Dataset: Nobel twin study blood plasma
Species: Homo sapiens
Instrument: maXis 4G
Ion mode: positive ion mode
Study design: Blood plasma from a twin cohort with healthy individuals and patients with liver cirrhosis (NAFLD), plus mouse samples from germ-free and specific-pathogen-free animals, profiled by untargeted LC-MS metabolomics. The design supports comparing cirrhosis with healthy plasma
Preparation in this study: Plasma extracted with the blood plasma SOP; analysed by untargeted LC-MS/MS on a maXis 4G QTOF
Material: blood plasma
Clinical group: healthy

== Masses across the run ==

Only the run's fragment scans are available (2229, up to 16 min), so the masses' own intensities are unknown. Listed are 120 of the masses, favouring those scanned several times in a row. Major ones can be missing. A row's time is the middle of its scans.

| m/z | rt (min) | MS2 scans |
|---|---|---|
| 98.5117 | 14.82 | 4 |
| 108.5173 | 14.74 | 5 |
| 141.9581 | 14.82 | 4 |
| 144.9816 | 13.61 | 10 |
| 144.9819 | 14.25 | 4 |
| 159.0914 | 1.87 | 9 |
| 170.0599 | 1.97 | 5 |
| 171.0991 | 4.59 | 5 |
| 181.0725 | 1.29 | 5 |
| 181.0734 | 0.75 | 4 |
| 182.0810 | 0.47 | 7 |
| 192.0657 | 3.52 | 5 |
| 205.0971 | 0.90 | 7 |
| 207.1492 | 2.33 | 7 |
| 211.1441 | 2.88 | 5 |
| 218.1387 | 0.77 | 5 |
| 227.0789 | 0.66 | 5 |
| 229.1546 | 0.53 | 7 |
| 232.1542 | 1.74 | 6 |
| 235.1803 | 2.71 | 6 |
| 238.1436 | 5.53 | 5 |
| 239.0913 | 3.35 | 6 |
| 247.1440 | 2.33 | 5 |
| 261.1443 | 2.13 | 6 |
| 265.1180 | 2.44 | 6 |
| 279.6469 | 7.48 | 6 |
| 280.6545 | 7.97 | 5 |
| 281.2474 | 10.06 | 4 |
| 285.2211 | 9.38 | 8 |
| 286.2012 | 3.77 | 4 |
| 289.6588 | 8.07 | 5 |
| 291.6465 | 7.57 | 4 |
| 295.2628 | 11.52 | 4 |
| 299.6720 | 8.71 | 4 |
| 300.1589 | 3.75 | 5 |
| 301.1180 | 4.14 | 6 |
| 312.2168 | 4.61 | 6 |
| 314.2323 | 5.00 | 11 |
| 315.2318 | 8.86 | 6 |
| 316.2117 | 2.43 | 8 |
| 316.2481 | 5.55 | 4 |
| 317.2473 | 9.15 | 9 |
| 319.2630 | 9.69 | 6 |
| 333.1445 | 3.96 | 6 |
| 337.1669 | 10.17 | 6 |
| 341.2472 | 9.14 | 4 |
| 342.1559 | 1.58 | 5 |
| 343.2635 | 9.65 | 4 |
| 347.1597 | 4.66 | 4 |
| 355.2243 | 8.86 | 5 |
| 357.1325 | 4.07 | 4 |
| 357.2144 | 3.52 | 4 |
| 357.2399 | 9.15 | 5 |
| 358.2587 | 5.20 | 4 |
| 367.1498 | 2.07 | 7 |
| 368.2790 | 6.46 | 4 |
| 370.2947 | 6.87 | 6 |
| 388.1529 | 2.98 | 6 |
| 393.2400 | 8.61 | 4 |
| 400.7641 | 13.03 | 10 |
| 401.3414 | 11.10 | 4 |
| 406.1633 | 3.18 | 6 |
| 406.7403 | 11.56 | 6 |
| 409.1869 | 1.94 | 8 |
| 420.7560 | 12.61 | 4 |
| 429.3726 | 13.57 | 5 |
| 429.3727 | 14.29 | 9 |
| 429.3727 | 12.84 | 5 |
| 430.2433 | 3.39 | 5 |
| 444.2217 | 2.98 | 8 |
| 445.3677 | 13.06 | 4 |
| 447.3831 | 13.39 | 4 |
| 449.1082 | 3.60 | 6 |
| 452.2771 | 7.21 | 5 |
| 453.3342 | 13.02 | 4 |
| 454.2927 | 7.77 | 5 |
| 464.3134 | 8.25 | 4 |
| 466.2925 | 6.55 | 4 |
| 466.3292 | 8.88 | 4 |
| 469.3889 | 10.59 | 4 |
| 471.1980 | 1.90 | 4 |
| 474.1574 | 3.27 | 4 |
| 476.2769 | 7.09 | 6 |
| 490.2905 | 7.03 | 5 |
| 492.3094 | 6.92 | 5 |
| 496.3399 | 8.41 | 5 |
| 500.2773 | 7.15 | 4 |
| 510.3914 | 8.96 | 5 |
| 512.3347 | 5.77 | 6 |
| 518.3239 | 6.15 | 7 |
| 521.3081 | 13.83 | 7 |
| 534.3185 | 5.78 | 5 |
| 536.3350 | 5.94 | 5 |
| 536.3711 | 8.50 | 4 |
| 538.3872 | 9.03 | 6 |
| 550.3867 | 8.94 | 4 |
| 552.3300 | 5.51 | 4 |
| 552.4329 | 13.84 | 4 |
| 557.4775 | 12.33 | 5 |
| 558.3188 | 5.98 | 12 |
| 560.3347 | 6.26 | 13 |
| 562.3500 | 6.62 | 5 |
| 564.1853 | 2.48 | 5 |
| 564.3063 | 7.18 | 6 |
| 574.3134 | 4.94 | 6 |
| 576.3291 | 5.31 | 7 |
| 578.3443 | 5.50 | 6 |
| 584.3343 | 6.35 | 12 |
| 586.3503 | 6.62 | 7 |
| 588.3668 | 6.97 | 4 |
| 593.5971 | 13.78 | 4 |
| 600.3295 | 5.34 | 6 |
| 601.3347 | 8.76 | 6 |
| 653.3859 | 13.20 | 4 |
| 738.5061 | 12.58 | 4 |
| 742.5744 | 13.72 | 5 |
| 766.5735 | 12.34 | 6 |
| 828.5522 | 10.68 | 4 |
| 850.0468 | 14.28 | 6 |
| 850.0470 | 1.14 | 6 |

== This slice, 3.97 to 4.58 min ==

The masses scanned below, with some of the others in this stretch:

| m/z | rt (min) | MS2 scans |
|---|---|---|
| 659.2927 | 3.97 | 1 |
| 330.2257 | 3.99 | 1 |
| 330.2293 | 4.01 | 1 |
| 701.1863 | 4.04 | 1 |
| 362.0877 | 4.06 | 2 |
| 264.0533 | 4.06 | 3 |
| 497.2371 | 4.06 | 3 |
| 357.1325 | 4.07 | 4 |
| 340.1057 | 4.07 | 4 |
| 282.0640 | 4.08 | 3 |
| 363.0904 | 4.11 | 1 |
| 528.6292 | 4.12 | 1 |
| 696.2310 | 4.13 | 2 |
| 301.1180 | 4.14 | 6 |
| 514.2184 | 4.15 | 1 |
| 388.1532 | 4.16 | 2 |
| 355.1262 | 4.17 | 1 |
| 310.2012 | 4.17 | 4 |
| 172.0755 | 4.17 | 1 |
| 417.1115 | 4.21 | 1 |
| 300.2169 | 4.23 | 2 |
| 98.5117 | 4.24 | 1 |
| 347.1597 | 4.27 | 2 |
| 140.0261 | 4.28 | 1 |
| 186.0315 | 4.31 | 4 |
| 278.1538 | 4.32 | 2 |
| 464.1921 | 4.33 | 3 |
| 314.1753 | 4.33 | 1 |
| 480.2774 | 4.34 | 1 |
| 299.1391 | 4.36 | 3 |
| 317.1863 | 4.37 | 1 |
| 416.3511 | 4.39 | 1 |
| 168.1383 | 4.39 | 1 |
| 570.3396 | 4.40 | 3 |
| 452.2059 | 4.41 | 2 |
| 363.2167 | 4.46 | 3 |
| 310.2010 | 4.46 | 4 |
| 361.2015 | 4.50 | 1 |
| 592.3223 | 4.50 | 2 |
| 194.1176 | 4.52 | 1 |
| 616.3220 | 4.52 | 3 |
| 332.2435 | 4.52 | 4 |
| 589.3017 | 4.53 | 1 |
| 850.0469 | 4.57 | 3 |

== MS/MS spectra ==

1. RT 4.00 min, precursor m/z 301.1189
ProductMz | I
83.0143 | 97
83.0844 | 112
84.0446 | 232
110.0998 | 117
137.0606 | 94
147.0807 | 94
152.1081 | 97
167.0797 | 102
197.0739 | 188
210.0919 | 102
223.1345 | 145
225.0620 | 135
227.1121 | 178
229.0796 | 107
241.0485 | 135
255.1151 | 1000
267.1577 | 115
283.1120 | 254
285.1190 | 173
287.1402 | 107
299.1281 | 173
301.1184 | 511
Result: Composition C16H17N2O4+; not identified further. This scan alone may not settle the call.

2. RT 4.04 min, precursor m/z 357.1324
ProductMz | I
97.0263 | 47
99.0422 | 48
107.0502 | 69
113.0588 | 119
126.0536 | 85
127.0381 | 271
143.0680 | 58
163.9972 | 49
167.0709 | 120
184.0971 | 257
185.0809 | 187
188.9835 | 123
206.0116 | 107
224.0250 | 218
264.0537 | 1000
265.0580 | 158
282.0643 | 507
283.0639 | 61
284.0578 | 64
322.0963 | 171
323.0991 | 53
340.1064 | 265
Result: [M+NH4]+ of C12H21NO8S; probably topiramate, CC1(C)OC2COC3(COS(N)(=O)=O)OC(C)(C)OC3C2O1 or a near isomer. Estimated probability 0.87.
Peaks:
- 113.0588 C6H9O2+
- 127.0381 C6H7O3+
- 184.0971 C9H14NO3+
- 185.0809 C9H13O4+
- 224.0250 C9H8N2O3S+•
- 264.0537 C9H14NO6S+
- 282.0643 C9H16NO7S+

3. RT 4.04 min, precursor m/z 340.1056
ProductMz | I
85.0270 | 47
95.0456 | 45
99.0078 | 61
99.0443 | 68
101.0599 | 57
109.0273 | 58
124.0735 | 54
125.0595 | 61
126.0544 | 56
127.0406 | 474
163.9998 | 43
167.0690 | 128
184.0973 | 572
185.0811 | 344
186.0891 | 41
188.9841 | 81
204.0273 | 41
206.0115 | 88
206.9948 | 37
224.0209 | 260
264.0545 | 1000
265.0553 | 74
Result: Comes out with scan 2, and together they fit one molecule, C12H21NO8S, as [M+NH4]+ there and [M+H]+ here. That would make the ion C12H22NO8S+.
Peaks:
- 99.0078 C4H3O3+
- 99.0443 C5H7O2+
- 101.0599 C5H9O2+
- 109.0273 C6H5O2+
- 125.0595 C7H9O2+
- 126.0544 C6H8NO2+
- 127.0406 C9H5N+•
- 163.9998 C4H6NO4S+
- 167.0690 C9H11O3+
- 184.0973 C9H14NO3+
- 185.0811 C9H13O4+
- 206.0115 C6H8NO5S+
- 224.0209 C6H10NO6S+

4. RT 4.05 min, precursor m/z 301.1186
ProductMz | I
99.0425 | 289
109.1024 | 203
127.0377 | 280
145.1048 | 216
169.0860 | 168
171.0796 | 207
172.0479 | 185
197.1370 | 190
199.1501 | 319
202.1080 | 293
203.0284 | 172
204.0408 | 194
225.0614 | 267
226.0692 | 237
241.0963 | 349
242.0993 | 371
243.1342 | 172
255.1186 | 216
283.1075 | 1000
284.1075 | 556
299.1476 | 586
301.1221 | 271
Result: Losses from the precursor: H2O to 283.1075, C2H4O2 to 241.0963. Low-mass fragments fit 171.0796 C12H11O+, 169.0860 C9H13O3+. No confident formula. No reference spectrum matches.

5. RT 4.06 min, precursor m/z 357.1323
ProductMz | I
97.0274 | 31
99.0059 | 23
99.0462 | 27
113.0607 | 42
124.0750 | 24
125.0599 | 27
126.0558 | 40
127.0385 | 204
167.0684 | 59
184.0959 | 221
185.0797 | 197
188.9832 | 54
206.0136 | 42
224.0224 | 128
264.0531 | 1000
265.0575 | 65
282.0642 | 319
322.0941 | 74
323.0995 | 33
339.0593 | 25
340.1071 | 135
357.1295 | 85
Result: [M+NH4]+ of C12H21NO8S; probably topiramate, CC1(C)OC2COC3(COS(N)(=O)=O)OC(C)(C)OC3C2O1 or a near isomer. Estimated probability 0.89.
Peaks:
- 127.0385 C6H7O3+
- 184.0959 C9H14NO3+
- 185.0797 C9H13O4+
- 224.0224 C6H10NO6S+
- 264.0531 C9H14NO6S+
- 282.0642 C9H16NO7S+
- 322.0941 C12H20NO7S+
- 357.1295 precursor

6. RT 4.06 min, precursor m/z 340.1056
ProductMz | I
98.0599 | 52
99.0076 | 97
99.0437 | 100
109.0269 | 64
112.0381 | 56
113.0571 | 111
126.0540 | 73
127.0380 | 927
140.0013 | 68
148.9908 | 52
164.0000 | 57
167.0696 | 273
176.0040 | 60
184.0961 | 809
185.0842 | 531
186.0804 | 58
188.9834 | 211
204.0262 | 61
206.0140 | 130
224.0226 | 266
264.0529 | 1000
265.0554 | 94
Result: Appears at about the same time as scan 2, and the two masses fit one molecule, C12H21NO8S, as [M+NH4]+ there and [M+H]+ here. topiramate, CC1(C)OC2COC3(COS(N)(=O)=O)OC(C)(C)OC3C2O1 or a close isomer (C12H21NO8S, [M+H]+). Estimated probability 0.97.
Ranked candidates for C12H21NO8S [M+H]+:
- topiramate, CC1(C)OC2COC3(COS(N)(=O)=O)OC(C)(C)OC3C2O1: 42%
- CC1(C)OC2CC3OC(C)(C)OC3(COS(N)(=O)=O)OC2O1: 7%
- CCC1OC2COC3(COS(N)(=O)=O)OC(C)(C)OC3C2O1: 4%
- CC1(C)OC2COC3(COC(C)(C)O3)C(OS(N)(=O)=O)C2O1: 4%
- CC1(C)OCC(C2OC3OC(C)(C)OC3C2OS(N)(=O)=O)O1: 4%
- something else: 39%
Peaks:
- 98.0599 C5H8NO+
- 99.0076 C4H3O3+
- 99.0437 C5H7O2+
- 112.0381 C5H6NO2+
- 126.0540 C6H8NO2+
- 127.0380 C6H7O3+
- 140.0013 C2H6NO4S+
- 148.9908 C4H5O4S+
- 164.0000 C4H6NO4S+
- 167.0696 C9H11O3+
- 184.0961 C9H14NO3+
- 224.0226 C6H10NO6S+
- 264.0529 C9H14NO6S+

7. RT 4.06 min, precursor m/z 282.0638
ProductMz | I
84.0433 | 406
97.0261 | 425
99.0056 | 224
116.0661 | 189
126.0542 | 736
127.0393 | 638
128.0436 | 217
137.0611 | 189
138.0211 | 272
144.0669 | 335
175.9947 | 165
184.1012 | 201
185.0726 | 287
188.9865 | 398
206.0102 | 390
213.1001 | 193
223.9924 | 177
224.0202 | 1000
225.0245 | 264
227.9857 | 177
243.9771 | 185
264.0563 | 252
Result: Low-mass fragments fit 126.0542 C6H8NO2+. No confident formula. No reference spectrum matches.

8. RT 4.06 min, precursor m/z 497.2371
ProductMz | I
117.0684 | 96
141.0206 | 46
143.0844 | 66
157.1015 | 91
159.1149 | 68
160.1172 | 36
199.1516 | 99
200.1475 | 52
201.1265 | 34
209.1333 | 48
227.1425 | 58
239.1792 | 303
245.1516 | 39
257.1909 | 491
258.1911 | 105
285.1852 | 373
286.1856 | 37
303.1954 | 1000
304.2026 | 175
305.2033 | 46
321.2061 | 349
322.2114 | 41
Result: C25H37O10+; most likely C25H36O10 as [M+H]+. No structure assigned. Estimated probability 0.87.
Peaks:
- 143.0844 C11H11+
- 157.1015 C12H13+
- 227.1425 C16H19O+
- 239.1792 C18H23+
- 285.1852 C19H25O2+
- 303.1954 C19H27O3+
- 304.2026 C19H28O3+•
- 321.2061 C19H29O4+

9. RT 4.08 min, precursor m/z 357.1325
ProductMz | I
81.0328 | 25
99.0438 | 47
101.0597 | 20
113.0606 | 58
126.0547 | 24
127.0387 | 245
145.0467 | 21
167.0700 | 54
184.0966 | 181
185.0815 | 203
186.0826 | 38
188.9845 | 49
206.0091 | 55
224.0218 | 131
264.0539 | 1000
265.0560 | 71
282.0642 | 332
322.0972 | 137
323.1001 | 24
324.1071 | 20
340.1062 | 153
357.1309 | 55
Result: [M+NH4]+ of C12H21NO8S; probably topiramate, CC1(C)OC2COC3(COS(N)(=O)=O)OC(C)(C)OC3C2O1 or a near isomer. Estimated probability 0.89.
Peaks:
- 99.0438 C5H7O2+
- 127.0387 C6H7O3+
- 167.0700 C9H11O3+
- 184.0966 C9H14NO3+
- 188.9845 C6H5O5S+
- 224.0218 C6H10NO6S+
- 264.0539 C9H14NO6S+
- 282.0642 C9H16NO7S+
- 340.1062 C12H22NO8S+
- 357.1309 precursor

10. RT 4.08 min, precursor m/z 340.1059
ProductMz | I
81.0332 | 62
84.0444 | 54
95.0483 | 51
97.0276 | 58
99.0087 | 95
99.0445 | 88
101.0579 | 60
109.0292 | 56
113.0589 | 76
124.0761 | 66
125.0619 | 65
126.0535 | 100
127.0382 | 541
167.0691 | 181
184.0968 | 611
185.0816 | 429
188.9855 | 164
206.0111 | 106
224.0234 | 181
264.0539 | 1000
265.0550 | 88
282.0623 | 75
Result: Elutes with scan 2, and together they fit one molecule, C12H21NO8S, as [M+NH4]+ there and [M+H]+ here. topiramate, CC1(C)OC2COC3(COS(N)(=O)=O)OC(C)(C)OC3C2O1 or a close isomer (C12H21NO8S, [M+H]+). Estimated probability 0.98.
Ranked candidates for C12H21NO8S [M+H]+:
- topiramate, CC1(C)OC2COC3(COS(N)(=O)=O)OC(C)(C)OC3C2O1: 42%
- CC1(C)OC2CC3OC(C)(C)OC3(COS(N)(=O)=O)OC2O1: 7%
- CCC1OC2COC3(COS(N)(=O)=O)OC(C)(C)OC3C2O1: 4%
- CC1(C)OC2COC3(COC(C)(C)O3)C(OS(N)(=O)=O)C2O1: 4%
- CC1(C)OCC(C2OC3OC(C)(C)OC3C2OS(N)(=O)=O)O1: 4%
- something else: 39%
Peaks:
- 81.0332 C5H5O+
- 84.0444 C4H6NO+
- 95.0483 C6H7O+
- 97.0276 C5H5O2+
- 99.0445 C5H7O2+
- 113.0589 C6H9O2+
- 124.0761 C7H10NO+
- 127.0382 C6H7O3+
- 167.0691 C9H11O3+
- 184.0968 C9H14NO3+
- 206.0111 C6H8NO5S+
- 264.0539 C9H14NO6S+

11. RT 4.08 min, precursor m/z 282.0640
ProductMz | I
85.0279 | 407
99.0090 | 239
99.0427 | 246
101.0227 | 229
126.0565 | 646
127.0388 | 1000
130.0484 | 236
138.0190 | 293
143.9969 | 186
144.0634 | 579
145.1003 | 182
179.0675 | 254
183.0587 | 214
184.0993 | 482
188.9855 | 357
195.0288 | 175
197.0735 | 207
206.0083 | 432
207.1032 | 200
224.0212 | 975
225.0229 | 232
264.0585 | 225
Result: Low-mass fragments fit 127.0388 C6H7O3+, 101.0227 C4H5O3+, 85.0279 C4H5O2+. No confident formula. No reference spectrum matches.

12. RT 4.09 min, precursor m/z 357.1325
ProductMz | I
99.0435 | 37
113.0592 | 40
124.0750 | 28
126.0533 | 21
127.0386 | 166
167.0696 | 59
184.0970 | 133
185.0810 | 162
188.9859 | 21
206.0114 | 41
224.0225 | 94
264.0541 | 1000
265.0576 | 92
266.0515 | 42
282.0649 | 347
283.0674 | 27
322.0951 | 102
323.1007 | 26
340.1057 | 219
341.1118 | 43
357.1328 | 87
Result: Composition C12H25N2O8S+; not identified further.

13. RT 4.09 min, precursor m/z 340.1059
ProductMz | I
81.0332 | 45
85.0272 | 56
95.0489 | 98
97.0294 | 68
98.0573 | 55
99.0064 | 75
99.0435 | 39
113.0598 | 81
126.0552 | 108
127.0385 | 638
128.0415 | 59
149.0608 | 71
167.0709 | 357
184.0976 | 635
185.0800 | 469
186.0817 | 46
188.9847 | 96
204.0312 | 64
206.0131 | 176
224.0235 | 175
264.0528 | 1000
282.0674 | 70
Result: Comes out with scan 2, and together they fit one molecule, C12H21NO8S, as [M+NH4]+ there and [M+H]+ here. Tentatively topiramate, CC1(C)OC2COC3(COS(N)(=O)=O)OC(C)(C)OC3C2O1 or a related isomer (C12H21NO8S, [M+H]+). Another ion of the same compound would help confirm this. Estimated probability 0.52.
Peaks:
- 81.0332 C5H5O+
- 85.0272 C4H5O2+
- 95.0489 C6H7O+
- 113.0598 C6H9O2+
- 126.0552 C6H8NO2+
- 127.0385 C6H7O3+
- 185.0800 C9H13O4+
- 204.0312 C7H10NO4S+
- 264.0528 C9H14NO6S+

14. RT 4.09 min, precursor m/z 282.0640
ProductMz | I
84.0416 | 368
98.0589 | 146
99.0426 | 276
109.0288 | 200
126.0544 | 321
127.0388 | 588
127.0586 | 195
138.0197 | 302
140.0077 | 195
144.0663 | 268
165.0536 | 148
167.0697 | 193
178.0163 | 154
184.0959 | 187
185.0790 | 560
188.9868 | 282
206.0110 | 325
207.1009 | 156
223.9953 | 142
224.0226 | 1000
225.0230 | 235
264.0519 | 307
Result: Ion formula probably C9H16NO7S+.

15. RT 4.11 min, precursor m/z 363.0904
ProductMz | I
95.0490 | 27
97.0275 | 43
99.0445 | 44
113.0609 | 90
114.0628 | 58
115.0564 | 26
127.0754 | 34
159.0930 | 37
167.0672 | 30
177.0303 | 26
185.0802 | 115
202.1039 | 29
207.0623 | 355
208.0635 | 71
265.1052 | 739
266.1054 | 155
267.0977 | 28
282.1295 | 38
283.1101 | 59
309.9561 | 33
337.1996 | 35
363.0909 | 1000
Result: Ion formula probably C12H21NNaO8S+. What was isolated is the M+1 isotope of that ion.

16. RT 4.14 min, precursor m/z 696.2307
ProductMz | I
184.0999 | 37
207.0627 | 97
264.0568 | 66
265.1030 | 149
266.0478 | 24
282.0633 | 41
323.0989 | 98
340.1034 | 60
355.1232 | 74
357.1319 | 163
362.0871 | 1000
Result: [2M+NH4]+ of C12H21NO8S; probably topiramate, CC1(C)OC2COC3(COS(N)(=O)=O)OC(C)(C)OC3C2O1 or a near isomer. Another ion of the same compound would help confirm this. Estimated probability 0.83.
Peaks:
- 282.0633 C9H16NO7S+
- 340.1034 C16H22NO3S2+

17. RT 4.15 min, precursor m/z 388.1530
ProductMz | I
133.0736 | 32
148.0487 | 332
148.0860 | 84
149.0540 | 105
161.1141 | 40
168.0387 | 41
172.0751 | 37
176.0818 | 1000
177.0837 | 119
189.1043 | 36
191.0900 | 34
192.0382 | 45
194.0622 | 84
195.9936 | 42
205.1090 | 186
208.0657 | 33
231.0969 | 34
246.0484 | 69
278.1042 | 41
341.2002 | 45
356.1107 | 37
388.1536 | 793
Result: Ion formula probably C19H23ClN5O2+. This scan alone may not settle the call. Estimated probability 0.72.
Peaks:
- 148.0860 C8H10N3+
- 176.0818 C9H10N3O+
- 205.1090 C9H18ClN2O+
- 278.1042 C14H17ClN3O+
- 388.1536 precursor

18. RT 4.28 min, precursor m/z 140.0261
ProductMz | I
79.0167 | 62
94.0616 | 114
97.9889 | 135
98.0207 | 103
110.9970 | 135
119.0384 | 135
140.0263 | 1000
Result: Composition C7H7ClN+; not identified further. Possibly formed in the source.

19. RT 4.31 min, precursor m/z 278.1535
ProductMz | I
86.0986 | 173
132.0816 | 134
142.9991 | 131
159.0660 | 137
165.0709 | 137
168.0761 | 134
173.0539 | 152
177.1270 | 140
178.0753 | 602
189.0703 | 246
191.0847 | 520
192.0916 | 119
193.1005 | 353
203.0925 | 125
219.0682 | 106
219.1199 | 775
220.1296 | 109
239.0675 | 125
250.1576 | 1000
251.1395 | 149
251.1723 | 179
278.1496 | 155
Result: Losses from the precursor: CO to 250.1576. No confident formula. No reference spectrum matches.

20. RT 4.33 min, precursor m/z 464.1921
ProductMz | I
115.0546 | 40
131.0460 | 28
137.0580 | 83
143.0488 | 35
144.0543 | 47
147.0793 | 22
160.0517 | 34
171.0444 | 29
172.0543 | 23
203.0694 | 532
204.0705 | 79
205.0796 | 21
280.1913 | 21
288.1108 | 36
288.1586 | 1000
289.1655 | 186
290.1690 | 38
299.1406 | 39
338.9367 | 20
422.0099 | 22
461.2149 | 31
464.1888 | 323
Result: C23H30NO9+; most likely C23H29NO9 as [M+H]+. No structure assigned. Estimated probability 0.92.
Ranked candidates for C23H29NO9 [M+H]+:
- COc1cc(C=CC=CC(=O)N2CCCCC2)ccc1OC1OC(C(=O)O)C(O)C(O)C1O (in silico): 20%
- something else: 80%
Peaks:
- 115.0546 C9H7+
- 203.0694 C12H11O3+
- 288.1586 C17H22NO3+
- 464.1888 precursor

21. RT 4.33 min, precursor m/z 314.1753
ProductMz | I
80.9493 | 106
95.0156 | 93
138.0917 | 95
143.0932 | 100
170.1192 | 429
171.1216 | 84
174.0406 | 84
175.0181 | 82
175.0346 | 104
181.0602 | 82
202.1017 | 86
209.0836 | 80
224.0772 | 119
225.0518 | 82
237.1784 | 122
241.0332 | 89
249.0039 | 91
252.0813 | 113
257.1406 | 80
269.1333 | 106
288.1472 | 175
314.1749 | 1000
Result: No confident formula. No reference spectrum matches.

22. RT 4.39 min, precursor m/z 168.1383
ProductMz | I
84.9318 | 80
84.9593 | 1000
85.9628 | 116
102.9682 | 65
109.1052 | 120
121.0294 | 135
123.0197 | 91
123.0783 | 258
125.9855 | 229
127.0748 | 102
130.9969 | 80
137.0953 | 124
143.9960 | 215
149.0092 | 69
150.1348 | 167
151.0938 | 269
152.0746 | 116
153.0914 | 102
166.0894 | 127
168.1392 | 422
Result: Losses from the precursor: CH5N to 137.0953. No confident formula. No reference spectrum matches.

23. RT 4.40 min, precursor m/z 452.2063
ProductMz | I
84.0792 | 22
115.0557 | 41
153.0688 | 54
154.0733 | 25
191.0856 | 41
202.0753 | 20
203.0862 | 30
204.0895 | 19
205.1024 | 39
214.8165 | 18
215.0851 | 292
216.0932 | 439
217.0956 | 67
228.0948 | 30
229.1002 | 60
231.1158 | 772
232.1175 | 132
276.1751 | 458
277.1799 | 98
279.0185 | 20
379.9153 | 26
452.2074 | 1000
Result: Composition C26H30NO6+; not identified further. Estimated probability 0.91.
Peaks:
- 153.0688 C12H9+
- 191.0856 C15H11+
- 215.0851 C17H11+
- 216.0932 C17H12+•
- 229.1002 C18H13+
- 231.1158 C18H15+

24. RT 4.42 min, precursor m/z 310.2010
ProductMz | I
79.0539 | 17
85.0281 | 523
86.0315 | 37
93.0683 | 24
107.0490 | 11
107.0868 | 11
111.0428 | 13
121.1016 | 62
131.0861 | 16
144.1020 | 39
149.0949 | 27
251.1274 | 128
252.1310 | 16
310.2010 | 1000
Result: Fragments are those of a acylcarnitine. Mass fits CAR 10:3, C17H27NO4, as [M+H]+.
Peaks:
- 85.0281 C4H5O2+
- 121.1016 C9H13+
- 144.1020 C7H14NO2+
- 149.0949 C10H13O+
- 251.1274 C14H19O4+
- 310.2010 precursor

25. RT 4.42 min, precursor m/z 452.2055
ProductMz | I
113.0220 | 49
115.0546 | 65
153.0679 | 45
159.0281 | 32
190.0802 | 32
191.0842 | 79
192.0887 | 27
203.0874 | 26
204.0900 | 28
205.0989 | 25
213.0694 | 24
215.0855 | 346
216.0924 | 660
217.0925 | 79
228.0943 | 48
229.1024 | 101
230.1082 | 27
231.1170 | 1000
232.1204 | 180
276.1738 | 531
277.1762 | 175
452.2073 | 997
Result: Tentatively C[N+](C)(CCC=C1c2ccccc2C=Cc2ccccc21)C1OC(C(=O)[O-])C(O)C(O)C1O (C26H29NO6, [M+H]+). Estimated probability 0.60.
Ranked candidates for C26H29NO6 [M+H]+:
- C[N+](C)(CCC=C1c2ccccc2C=Cc2ccccc21)C1OC(C(=O)[O-])C(O)C(O)C1O: 60%
- something else: 40%
Peaks:
- 115.0546 C9H7+
- 191.0842 C15H11+
- 215.0855 C17H11+
- 216.0924 C17H12+•
- 231.1170 C18H15+
- 276.1738 C20H22N+
- 452.2073 precursor

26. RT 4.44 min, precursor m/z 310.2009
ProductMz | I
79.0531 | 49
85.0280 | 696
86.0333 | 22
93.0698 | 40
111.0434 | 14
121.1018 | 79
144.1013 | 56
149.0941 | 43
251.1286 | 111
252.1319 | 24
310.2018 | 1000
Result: acylcarnitine; CAR 10:3; C17H27NO4; [M+H]+.
Peaks:
- 79.0531 C6H7+
- 85.0280 C4H5O2+
- 93.0698 C7H9+
- 121.1018 C9H13+
- 144.1013 C7H14NO2+
- 310.2018 precursor

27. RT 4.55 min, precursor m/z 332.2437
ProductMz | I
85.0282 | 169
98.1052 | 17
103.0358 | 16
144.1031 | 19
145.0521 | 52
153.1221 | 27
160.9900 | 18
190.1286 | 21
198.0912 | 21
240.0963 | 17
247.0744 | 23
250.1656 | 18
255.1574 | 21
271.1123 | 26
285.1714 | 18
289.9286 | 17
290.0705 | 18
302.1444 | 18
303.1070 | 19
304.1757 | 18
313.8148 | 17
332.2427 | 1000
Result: CAR 10:0;O, C17H33NO5, [M+H]+; acylcarnitine by its class-specific fragments. Only the carbons, unsaturation and extra oxygens of the chain are known.
Peaks:
- 85.0282 C4H5O2+
- 332.2427 precursor

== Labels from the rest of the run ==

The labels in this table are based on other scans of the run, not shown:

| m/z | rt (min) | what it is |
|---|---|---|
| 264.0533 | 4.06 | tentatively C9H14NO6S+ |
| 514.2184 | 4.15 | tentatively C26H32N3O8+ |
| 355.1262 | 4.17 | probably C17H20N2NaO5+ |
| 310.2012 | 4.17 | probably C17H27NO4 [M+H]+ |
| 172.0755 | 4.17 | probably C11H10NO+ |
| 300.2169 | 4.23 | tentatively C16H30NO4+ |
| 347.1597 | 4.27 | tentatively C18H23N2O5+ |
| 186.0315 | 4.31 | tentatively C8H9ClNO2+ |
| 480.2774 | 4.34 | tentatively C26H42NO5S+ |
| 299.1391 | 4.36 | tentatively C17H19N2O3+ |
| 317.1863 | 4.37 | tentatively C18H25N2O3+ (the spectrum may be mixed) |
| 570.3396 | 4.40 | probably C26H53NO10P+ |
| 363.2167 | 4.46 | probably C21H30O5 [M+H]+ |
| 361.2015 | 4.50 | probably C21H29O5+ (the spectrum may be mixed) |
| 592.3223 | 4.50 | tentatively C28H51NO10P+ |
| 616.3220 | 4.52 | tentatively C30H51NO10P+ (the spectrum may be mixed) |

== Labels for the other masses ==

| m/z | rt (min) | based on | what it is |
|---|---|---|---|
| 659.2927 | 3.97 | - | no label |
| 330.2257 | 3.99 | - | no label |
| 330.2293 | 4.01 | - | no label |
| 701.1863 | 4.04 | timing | probably [2M+Na]+ of the molecule that gives 340.1057 (topiramate or an isomer) |
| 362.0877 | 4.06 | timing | probably [M+Na]+ of the molecule that gives 340.1057 (topiramate or an isomer) |
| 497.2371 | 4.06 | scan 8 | probably C25H36O10 [M+H]+ |
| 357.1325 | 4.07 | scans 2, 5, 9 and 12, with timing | probably [M+NH4]+ of the molecule that gives 340.1057 (topiramate or an isomer) |
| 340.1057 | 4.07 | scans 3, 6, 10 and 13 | topiramate or an isomer, C12H21NO8S [M+H]+ |
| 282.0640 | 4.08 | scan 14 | tentatively C9H16NO7S+ |
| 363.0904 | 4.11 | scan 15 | perhaps an isotope peak of C12H21NNaO8S+ |
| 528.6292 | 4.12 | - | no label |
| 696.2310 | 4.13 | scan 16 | likely topiramate or an isomer, C12H21NO8S [2M+NH4]+ |
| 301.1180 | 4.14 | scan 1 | probably C16H17N2O4+ |
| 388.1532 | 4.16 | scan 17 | tentatively C19H23ClN5O2+ |
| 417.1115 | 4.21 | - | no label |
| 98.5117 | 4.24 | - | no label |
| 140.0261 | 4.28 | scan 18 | probably C7H7ClN+ |
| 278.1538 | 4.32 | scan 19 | no label |
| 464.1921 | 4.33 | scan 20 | probably C23H29NO9 [M+H]+ |
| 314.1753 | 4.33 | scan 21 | no label |
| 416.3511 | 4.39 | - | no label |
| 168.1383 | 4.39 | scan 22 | no label |
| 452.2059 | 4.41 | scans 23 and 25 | tentatively C[N+](C)(CCC=C1c2ccccc2C=Cc2ccccc21)C1OC(C(=O)[O-])C(O)C(O)C1O, C26H29NO6 [M+H]+ |
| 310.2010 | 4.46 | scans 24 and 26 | CAR 10:3, C17H27NO4 [M+H]+ |
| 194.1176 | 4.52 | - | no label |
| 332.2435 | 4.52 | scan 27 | CAR 10:0;O, C17H33NO5 [M+H]+ |
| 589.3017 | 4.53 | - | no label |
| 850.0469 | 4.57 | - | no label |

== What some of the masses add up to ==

- At 4.07 min, 4 masses probably come from one molecule, topiramate or an isomer (C12H21NO8S): 340.1057 [M+H]+, 362.0877 [M+Na]+, 357.1325 [M+NH4]+ and 701.1863 [2M+Na]+.